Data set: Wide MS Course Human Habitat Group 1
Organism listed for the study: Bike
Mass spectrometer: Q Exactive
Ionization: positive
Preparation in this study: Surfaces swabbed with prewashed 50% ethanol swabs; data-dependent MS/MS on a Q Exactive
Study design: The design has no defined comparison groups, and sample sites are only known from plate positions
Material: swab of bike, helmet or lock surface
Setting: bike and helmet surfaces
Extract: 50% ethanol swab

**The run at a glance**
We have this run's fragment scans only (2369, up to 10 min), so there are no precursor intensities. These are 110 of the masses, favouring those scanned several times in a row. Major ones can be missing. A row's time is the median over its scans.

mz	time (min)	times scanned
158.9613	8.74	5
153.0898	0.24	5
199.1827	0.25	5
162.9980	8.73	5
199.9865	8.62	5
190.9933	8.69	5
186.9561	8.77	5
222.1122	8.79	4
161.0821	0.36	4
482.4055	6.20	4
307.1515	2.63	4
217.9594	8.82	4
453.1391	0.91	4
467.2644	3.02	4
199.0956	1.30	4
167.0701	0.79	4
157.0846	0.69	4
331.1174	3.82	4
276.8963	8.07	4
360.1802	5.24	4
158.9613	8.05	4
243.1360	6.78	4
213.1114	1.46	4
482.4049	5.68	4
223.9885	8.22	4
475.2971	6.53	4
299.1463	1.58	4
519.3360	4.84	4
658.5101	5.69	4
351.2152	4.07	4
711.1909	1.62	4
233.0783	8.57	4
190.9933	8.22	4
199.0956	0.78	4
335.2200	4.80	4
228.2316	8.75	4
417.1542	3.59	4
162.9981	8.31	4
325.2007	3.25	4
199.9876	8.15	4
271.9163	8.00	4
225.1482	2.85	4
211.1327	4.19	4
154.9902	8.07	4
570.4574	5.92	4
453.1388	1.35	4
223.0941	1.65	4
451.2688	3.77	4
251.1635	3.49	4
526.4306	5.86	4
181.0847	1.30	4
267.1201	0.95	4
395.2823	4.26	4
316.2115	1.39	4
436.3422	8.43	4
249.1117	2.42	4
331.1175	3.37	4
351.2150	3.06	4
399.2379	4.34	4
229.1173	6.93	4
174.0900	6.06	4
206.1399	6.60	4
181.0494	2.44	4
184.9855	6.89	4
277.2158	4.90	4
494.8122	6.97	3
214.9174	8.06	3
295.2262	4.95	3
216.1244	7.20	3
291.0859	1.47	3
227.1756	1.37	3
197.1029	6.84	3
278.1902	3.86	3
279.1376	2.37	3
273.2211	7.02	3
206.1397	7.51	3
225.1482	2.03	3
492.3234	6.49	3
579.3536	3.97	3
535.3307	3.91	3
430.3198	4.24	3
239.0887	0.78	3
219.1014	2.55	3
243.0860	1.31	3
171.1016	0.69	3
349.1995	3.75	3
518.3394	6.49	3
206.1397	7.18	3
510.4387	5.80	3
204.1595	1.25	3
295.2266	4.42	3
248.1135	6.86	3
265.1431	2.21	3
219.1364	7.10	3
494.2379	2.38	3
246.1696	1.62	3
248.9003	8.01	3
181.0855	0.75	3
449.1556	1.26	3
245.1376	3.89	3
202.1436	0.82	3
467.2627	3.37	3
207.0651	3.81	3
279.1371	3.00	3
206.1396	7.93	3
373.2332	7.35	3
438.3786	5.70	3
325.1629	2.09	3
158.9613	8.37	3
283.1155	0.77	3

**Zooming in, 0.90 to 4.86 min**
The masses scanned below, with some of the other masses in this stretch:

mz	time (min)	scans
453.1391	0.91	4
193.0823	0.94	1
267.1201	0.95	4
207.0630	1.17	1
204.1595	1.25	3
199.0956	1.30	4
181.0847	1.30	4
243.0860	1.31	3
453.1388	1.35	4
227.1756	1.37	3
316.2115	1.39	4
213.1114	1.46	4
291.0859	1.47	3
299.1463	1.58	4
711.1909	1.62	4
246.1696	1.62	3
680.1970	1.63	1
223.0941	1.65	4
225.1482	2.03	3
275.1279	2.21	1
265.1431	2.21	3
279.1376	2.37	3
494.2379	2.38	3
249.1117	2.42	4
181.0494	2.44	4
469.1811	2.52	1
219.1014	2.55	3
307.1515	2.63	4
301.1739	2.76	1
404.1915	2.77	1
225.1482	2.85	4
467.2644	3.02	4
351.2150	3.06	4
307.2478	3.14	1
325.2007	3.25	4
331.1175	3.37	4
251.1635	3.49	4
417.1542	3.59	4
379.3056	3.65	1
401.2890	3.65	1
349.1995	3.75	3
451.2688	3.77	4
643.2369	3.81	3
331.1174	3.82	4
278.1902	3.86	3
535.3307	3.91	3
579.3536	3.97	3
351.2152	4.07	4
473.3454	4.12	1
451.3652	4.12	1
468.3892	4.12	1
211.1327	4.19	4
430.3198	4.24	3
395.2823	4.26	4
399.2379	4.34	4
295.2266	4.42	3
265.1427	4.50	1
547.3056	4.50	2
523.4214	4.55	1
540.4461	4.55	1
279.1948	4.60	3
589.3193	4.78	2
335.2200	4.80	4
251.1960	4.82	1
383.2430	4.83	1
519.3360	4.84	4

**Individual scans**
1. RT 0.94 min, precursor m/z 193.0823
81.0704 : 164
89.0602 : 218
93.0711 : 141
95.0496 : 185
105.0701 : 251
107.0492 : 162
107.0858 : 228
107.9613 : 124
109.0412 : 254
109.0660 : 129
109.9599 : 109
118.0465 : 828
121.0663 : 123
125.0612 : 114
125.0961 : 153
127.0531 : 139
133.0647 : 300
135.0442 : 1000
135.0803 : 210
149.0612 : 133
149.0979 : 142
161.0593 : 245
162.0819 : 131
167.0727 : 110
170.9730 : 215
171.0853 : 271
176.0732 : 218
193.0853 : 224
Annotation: By mass alone: 107.0858 C8H11+, 95.0496 C6H7O+, 89.0602 C4H9O2+, 81.0704 C6H9+.

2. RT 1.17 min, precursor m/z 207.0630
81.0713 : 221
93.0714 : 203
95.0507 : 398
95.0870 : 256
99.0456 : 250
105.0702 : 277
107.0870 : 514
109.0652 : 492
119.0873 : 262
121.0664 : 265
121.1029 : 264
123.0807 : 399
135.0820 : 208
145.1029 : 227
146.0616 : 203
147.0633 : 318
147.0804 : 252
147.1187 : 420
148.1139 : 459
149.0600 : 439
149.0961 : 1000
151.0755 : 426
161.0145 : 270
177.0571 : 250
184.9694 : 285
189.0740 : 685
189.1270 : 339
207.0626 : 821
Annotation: The ion is C9H12NaO4+. This ion alone may not settle the call. Much of the strong signal is not assigned to this ion.

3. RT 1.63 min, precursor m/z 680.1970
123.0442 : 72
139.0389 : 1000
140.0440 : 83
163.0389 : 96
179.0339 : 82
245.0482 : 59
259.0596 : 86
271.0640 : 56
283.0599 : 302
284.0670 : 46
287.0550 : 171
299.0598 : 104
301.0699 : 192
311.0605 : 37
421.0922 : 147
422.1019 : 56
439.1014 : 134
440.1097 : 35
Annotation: By mass alone: 139.0389 C7H7O3+, 123.0442 C7H7O2+. Ranked ion formulas (unconfirmed): C34H34NO14+, score 0.49.

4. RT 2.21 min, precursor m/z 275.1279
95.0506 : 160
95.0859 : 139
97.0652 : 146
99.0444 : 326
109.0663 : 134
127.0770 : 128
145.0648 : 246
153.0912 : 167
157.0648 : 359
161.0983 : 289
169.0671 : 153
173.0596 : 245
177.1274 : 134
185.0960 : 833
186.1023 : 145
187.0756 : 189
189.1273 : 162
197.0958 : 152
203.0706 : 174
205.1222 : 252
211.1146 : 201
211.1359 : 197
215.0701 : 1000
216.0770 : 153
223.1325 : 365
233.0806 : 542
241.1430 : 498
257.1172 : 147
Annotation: C16H19O4+; most likely C16H18O4 as [M+H]+. No structure assigned.
Peak formulas, by exact mass: 257.1172: C16H17O3+ (H2O lost); 233.0806: C13H13O4+ (C3H6 lost); 215.0701: C13H11O3+ (C3H8O lost); 205.1222: C13H17O2+ (C3H2O2 lost); 203.0706: C12H11O3+ (C4H8O lost); 197.0958: C14H13O+ (C2H6O3 lost); 189.1273: C13H17O+ (C3H2O3 lost); 187.0756: C12H11O2+ (C4H8O2 lost); 185.0960: C13H13O+ (C3H6O3 lost); 177.1274: C12H17O+ (C4H2O3 lost); 173.0596: C11H9O2+; 157.0648: C11H9O+; 145.0648: C10H9O+; 99.0444: C5H7O2+; 97.0652: C6H9O+; 95.0859: C7H11+

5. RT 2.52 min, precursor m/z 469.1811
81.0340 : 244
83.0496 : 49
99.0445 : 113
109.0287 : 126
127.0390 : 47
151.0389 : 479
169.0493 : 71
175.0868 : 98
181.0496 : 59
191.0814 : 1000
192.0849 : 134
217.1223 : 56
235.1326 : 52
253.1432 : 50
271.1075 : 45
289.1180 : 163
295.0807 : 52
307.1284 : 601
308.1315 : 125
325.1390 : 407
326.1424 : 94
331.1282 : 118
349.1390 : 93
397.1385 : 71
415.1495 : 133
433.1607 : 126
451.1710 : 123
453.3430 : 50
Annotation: Precursor loses 2 H2O to 433.1607, 3 H2O to 415.1495, C6H10O5 to 307.1284, C6H12O6 to 289.1180. By mass alone: 109.0287 C6H5O2+, 99.0445 C5H7O2+, 81.0340 C5H5O+. Ranked ion formulas (unconfirmed): C22H33N2O5S2+, score 0.20.

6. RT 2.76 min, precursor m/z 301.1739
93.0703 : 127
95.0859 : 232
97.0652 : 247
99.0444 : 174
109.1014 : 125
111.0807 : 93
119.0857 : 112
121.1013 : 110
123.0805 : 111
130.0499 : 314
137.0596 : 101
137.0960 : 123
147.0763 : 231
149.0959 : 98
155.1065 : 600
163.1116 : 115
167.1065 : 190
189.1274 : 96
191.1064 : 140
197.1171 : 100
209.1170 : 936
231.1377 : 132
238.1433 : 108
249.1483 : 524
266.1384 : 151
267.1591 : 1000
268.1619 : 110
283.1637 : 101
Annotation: Precursor loses H2O to 283.1637. By mass alone: 163.1116 C11H15O+, 155.1065 C9H15O2+, 147.0763 C5H11N2O3+, 137.0960 C9H13O+, 130.0499 C5H8NO3+, 119.0857 C9H11+, 109.1014 C8H13+, 99.0444 C5H7O2+, 97.0652 C6H9O+, 95.0859 C7H11+, 93.0703 C7H9+.

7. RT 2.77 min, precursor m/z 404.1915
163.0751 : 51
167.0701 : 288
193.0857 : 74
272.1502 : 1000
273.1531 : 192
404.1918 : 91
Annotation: C19H26N5O5+; most likely C19H25N5O5 as [M+H]+. No structure assigned.
Peak formulas, by exact mass: 404.1918: C19H26N5O5+ precursor; 272.1502: C14H18N5O+; 193.0857: C11H13O3+; 167.0701: C9H11O3+; 163.0751: C10H11O2+
Possible structures for C19H25N5O5 [M+H]+ (probability): CCCCCC(=O)Cc1cnc2c3ncn(C4OC(CO)C(O)C4O)c3ncn12 (in silico): 0.18; Nc1nc(C#CCCCC2(O)CCC2)nc2c1ncn2C1OC(CO)C(O)C1O: 0.03; not listed: 0.79

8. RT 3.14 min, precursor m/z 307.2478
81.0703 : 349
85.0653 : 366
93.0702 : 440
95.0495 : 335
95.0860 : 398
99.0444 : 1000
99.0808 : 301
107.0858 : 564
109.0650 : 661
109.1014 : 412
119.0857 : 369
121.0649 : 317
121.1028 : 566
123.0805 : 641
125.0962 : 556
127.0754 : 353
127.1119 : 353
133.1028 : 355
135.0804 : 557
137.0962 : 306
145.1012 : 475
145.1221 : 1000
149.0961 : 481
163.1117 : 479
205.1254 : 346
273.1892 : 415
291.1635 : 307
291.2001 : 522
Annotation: Best ion formula, uncertain: C16H35O5+. The call may need more than this one scan.
Peak formulas, by exact mass: 163.1117: C11H15O+; 145.1221: C8H17O2+; 145.1012: C11H13+; 137.0962: C9H13O+; 127.1119: C8H15O+; 127.0754: C7H11O2+; 121.0649: C8H9O+; 119.0857: C9H11+; 109.1014: C8H13+; 109.0650: C7H9O+; 107.0858: C8H11+; 99.0808: C6H11O+; 99.0444: C5H7O2+; 95.0860: C7H11+; 95.0495: C6H7O+; 93.0702: C7H9+; 85.0653: C5H9O+; 81.0703: C6H9+

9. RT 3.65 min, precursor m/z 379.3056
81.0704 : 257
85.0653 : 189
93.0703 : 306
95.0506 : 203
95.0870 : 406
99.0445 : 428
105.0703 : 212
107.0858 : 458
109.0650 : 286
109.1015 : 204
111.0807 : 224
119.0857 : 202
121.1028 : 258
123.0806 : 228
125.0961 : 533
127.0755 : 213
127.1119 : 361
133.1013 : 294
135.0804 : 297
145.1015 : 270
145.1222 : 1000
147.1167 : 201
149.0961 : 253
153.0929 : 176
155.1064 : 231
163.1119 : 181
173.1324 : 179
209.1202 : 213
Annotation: Ranked ion formulas (unconfirmed): C20H43O6+, score 0.55. The first would be C20H42O6 as [M+H]+. Assuming C20H43O6+: assigned ions: 173.1324 C13H17+, 163.1119 C11H15O+, 155.1064 C9H15O2+, 147.1167 C11H15+, 145.1222 C8H17O2+, 145.1015 C11H13+, 127.1119 C8H15O+, 127.0755 C7H11O2+, 119.0857 C9H11+, 111.0807 C7H11O+, 109.1015 C8H13+, 109.0650 C7H9O+, 107.0858 C8H11+, 105.0703 C8H9+, 99.0445 C5H7O2+, 93.0703 C7H9+, 85.0653 C5H9O+, 81.0704 C6H9+.

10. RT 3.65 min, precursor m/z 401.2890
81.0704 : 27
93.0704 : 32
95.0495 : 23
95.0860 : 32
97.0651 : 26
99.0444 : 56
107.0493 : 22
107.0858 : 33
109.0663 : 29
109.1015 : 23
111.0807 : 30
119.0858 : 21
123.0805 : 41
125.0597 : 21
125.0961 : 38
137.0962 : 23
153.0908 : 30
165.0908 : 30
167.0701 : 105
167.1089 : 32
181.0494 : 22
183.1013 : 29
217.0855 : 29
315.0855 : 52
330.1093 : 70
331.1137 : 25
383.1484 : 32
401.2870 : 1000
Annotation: By mass alone: 137.0962 C9H13O+, 125.0597 C7H9O2+, 119.0858 C9H11+, 111.0807 C7H11O+, 109.1015 C8H13+, 107.0858 C8H11+, 107.0493 C7H7O+, 99.0444 C5H7O2+, 97.0651 C6H9O+, 95.0860 C7H11+, 95.0495 C6H7O+, 93.0704 C7H9+, 81.0704 C6H9+.

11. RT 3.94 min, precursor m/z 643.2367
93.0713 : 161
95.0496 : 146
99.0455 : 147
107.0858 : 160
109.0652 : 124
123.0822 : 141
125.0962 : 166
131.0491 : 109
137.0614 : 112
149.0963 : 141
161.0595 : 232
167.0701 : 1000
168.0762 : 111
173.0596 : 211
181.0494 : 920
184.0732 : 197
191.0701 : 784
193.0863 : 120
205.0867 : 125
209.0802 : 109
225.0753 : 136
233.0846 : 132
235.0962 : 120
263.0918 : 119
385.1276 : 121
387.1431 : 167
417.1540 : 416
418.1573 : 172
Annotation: C33H39O13+; most likely C33H38O13 as [M+H]+. No structure assigned.
Peak formulas, by exact mass: 417.1540: C22H25O8+; 387.1431: C21H23O7+; 385.1276: C21H21O7+; 263.0918: C14H15O5+; 235.0962: C13H15O4+; 225.0753: C11H13O5+; 209.0802: C11H13O4+; 205.0867: C12H13O3+; 193.0863: C11H13O3+; 191.0701: C11H11O3+; 181.0494: C9H9O4+; 173.0596: C11H9O2+; 167.0701: C9H11O3+; 161.0595: C10H9O2+; 131.0491: C9H7O+; 109.0652: C7H9O+; 107.0858: C8H11+; 95.0496: C6H7O+

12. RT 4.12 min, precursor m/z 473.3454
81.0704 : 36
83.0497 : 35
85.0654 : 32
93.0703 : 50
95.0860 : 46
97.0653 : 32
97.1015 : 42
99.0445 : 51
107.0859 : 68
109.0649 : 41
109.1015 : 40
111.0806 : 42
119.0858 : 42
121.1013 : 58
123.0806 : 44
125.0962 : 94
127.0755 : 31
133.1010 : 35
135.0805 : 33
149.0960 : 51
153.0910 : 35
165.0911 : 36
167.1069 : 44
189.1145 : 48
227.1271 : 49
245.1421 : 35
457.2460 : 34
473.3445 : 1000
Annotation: By mass alone: 127.0755 C7H11O2+, 119.0858 C9H11+, 111.0806 C7H11O+, 109.1015 C8H13+, 109.0649 C7H9O+, 107.0859 C8H11+, 99.0445 C5H7O2+, 97.1015 C7H13+, 97.0653 C6H9O+, 95.0860 C7H11+, 93.0703 C7H9+, 85.0654 C5H9O+, 83.0497 C5H7O+, 81.0704 C6H9+. Ranked ion formulas (unconfirmed): C26H49O7+, score 0.19.

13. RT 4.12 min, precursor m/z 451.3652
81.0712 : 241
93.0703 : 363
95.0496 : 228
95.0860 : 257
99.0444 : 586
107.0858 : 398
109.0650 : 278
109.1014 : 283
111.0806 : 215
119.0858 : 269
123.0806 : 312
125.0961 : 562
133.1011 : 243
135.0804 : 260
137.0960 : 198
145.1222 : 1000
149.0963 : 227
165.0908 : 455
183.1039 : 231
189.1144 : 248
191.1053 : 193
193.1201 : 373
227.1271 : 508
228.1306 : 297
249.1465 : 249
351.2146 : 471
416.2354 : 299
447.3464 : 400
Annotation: By mass alone: 145.1222 C8H17O2+, 137.0960 C9H13O+, 119.0858 C9H11+, 111.0806 C7H11O+, 109.1014 C8H13+, 109.0650 C7H9O+, 107.0858 C8H11+, 99.0444 C5H7O2+, 95.0860 C7H11+, 95.0496 C6H7O+, 93.0703 C7H9+.

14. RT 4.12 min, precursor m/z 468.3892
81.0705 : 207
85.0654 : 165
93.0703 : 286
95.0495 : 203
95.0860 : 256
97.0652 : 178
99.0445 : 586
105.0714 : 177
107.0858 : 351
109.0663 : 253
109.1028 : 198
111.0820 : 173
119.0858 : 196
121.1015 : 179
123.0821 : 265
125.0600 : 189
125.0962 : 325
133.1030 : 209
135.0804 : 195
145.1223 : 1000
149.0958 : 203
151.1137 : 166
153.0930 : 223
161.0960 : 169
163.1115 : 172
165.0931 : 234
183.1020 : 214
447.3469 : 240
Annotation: By mass alone: 163.1115 C11H15O+, 145.1223 C8H17O2+, 125.0600 C7H9O2+, 119.0858 C9H11+, 107.0858 C8H11+, 99.0445 C5H7O2+, 97.0652 C6H9O+, 95.0860 C7H11+, 95.0495 C6H7O+, 93.0703 C7H9+, 85.0654 C5H9O+, 81.0705 C6H9+.

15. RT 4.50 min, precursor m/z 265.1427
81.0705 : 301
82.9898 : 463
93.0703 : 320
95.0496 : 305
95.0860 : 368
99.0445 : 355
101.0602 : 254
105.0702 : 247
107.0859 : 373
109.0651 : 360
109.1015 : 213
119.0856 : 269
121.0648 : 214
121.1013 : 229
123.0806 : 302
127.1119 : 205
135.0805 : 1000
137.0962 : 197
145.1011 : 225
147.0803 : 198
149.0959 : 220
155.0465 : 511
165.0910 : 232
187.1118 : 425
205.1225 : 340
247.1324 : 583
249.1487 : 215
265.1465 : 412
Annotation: C15H21O4+; most likely C15H20O4 as [M+H]+. No structure assigned.
Peak formulas, by exact mass: 265.1465: C15H21O4+ precursor; 247.1324: C15H19O3+ (H2O lost); 205.1225: C13H17O2+ (C2H4O2 lost); 187.1118: C13H15O+ (C2H6O3 lost); 165.0910: C10H13O2+; 147.0803: C10H11O+; 145.1011: C11H13+; 137.0962: C9H13O+; 127.1119: C8H15O+; 121.0648: C8H9O+; 119.0856: C9H11+; 109.1015: C8H13+; 109.0651: C7H9O+; 107.0859: C8H11+; 105.0702: C8H9+; 101.0602: C5H9O2+; 99.0445: C5H7O2+; 95.0860: C7H11+; 95.0496: C6H7O+; 93.0703: C7H9+; 81.0705: C6H9+

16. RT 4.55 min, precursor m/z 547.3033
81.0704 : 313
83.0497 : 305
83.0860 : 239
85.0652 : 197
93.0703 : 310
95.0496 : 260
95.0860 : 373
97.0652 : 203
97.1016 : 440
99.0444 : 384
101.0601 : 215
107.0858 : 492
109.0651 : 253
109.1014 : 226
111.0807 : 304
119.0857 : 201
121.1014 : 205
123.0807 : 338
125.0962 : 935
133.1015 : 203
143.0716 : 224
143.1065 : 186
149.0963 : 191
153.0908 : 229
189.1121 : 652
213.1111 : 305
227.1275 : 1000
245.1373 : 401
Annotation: By mass alone: 143.1065 C8H15O2+, 119.0857 C9H11+, 111.0807 C7H11O+, 109.1014 C8H13+, 109.0651 C7H9O+, 107.0858 C8H11+, 101.0601 C5H9O2+, 99.0444 C5H7O2+, 97.1016 C7H13+, 97.0652 C6H9O+, 95.0860 C7H11+, 95.0496 C6H7O+, 93.0703 C7H9+, 85.0652 C5H9O+, 83.0860 C6H11+, 83.0497 C5H7O+, 81.0704 C6H9+. Ranked ion formulas (unconfirmed): C34H43O6+, score 0.14.

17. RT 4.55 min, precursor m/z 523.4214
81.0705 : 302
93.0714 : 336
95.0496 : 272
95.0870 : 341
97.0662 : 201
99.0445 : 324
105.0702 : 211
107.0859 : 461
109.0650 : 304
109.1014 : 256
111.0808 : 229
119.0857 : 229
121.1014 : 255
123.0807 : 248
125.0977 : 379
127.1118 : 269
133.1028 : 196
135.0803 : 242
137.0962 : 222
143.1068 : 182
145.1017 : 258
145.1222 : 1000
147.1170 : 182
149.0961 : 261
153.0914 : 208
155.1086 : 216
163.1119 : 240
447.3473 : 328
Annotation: By mass alone: 163.1119 C11H15O+, 147.1170 C11H15+, 145.1222 C8H17O2+, 145.1017 C11H13+, 143.1068 C8H15O2+, 137.0962 C9H13O+, 127.1118 C8H15O+, 119.0857 C9H11+, 111.0808 C7H11O+, 109.1014 C8H13+, 109.0650 C7H9O+, 107.0859 C8H11+, 105.0702 C8H9+, 99.0445 C5H7O2+, 95.0496 C6H7O+, 81.0705 C6H9+.

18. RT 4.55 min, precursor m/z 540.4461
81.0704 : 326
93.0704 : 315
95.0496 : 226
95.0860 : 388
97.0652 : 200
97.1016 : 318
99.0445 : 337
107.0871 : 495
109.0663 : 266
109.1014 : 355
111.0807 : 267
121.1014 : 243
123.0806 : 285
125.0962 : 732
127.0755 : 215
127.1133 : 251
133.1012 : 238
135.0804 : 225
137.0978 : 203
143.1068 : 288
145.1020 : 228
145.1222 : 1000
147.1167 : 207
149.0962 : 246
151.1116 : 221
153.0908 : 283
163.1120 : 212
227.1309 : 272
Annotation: Best ion formula, uncertain: C28H62NO8+. The call may need more than this one scan.
Peak formulas, by exact mass: 163.1120: C11H15O+; 151.1116: C10H15O+; 147.1167: C11H15+; 145.1222: C8H17O2+; 145.1020: C11H13+; 143.1068: C8H15O2+; 127.0755: C7H11O2+; 111.0807: C7H11O+; 109.1014: C8H13+; 99.0445: C5H7O2+; 97.1016: C7H13+; 97.0652: C6H9O+; 95.0860: C7H11+; 95.0496: C6H7O+; 93.0704: C7H9+; 81.0704: C6H9+

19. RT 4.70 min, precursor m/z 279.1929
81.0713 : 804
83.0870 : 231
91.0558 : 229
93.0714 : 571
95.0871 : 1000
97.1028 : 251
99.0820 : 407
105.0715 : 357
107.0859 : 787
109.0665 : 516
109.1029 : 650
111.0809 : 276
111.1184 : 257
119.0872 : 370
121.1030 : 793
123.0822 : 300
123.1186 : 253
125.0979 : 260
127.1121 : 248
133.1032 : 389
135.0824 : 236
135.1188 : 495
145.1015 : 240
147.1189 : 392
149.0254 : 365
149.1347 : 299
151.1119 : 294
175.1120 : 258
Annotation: By mass alone: 127.1121 C8H15O+, 111.0809 C7H11O+.

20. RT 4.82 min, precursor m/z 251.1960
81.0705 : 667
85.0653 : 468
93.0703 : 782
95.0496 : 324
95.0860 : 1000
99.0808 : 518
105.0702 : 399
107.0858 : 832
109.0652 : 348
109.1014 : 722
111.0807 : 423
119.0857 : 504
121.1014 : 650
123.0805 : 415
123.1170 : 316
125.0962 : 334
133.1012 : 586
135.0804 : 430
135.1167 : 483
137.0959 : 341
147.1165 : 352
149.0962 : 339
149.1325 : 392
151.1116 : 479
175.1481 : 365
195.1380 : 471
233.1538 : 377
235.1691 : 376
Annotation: Ranked ion formulas (unconfirmed): C11H27N2O4+, score 0.32.

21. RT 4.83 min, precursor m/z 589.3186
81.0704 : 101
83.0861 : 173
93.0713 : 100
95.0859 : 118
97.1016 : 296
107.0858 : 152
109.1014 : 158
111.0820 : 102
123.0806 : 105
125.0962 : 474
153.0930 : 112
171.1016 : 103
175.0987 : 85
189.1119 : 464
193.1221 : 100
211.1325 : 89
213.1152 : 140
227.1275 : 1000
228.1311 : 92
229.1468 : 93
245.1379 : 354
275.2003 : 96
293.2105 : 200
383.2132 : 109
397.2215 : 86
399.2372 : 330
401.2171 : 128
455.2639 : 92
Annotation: By mass alone: 171.1016 C9H15O3+, 109.1014 C8H13+, 107.0858 C8H11+, 97.1016 C7H13+, 95.0859 C7H11+, 83.0861 C6H11+, 81.0704 C6H9+.

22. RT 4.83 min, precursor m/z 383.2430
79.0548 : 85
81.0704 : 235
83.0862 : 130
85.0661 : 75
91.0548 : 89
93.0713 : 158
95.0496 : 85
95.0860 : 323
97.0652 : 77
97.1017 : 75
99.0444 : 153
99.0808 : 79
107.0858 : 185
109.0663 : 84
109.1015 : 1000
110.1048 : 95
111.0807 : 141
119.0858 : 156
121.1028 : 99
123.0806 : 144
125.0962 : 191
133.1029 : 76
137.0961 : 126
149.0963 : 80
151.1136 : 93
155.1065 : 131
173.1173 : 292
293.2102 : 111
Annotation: Best ion formula, uncertain: C21H35O6+.
Peak formulas, by exact mass: 293.2102: C18H29O3+ (C3H6O3 lost); 173.1173: C9H17O3+; 155.1065: C9H15O2+; 137.0961: C9H13O+; 119.0858: C9H11+; 111.0807: C7H11O+; 109.1015: C8H13+; 107.0858: C8H11+; 99.0808: C6H11O+; 99.0444: C5H7O2+; 97.1017: C7H13+; 97.0652: C6H9O+; 95.0860: C7H11+; 95.0496: C6H7O+; 91.0548: C7H7+; 83.0862: C6H11+; 81.0704: C6H9+; 79.0548: C6H7+

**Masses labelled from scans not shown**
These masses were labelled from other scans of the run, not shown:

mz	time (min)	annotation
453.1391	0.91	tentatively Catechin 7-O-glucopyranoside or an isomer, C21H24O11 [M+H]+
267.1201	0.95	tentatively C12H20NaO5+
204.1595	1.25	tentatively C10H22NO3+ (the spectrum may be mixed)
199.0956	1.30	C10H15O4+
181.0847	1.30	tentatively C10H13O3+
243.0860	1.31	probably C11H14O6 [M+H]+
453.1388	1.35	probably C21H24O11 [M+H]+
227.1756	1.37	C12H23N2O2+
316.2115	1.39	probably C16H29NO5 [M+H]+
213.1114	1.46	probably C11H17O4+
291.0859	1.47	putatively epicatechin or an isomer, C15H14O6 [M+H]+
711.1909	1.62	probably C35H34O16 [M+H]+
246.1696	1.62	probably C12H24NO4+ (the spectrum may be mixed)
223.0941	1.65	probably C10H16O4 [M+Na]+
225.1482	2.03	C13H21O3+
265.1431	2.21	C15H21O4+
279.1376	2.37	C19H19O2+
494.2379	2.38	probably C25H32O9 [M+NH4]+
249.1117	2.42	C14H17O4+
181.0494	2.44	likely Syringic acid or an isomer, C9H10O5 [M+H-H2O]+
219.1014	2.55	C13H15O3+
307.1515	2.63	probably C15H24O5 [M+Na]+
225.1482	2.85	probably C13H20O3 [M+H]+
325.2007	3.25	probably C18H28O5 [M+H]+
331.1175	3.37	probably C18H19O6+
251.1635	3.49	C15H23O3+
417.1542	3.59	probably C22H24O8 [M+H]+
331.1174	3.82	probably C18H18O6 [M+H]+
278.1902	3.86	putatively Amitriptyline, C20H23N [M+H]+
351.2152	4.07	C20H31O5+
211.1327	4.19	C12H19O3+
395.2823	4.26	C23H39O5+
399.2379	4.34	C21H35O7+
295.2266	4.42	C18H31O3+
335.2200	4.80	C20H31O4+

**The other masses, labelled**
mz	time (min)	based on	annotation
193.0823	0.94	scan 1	unassigned
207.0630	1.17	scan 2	probably C9H12NaO4+ (the spectrum may be mixed)
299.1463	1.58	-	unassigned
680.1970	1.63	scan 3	unassigned
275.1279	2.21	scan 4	probably C16H18O4 [M+H]+
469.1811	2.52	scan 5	unassigned
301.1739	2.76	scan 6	unassigned
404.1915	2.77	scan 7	probably C19H25N5O5 [M+H]+
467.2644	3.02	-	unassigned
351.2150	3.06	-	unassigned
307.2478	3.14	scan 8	tentatively C16H35O5+
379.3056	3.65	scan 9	unassigned
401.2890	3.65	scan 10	unassigned
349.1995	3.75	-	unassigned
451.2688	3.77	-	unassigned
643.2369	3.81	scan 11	probably C33H38O13 [M+H]+
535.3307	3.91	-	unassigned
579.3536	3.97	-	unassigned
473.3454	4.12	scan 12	unassigned
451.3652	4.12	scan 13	unassigned
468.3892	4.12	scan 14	unassigned
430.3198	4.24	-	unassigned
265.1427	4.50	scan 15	probably C15H20O4 [M+H]+
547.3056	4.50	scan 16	unassigned
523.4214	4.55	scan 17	unassigned
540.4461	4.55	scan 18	tentatively C28H62NO8+
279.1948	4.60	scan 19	unassigned
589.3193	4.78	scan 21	unassigned
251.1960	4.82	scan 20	unassigned
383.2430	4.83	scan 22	tentatively C21H35O6+
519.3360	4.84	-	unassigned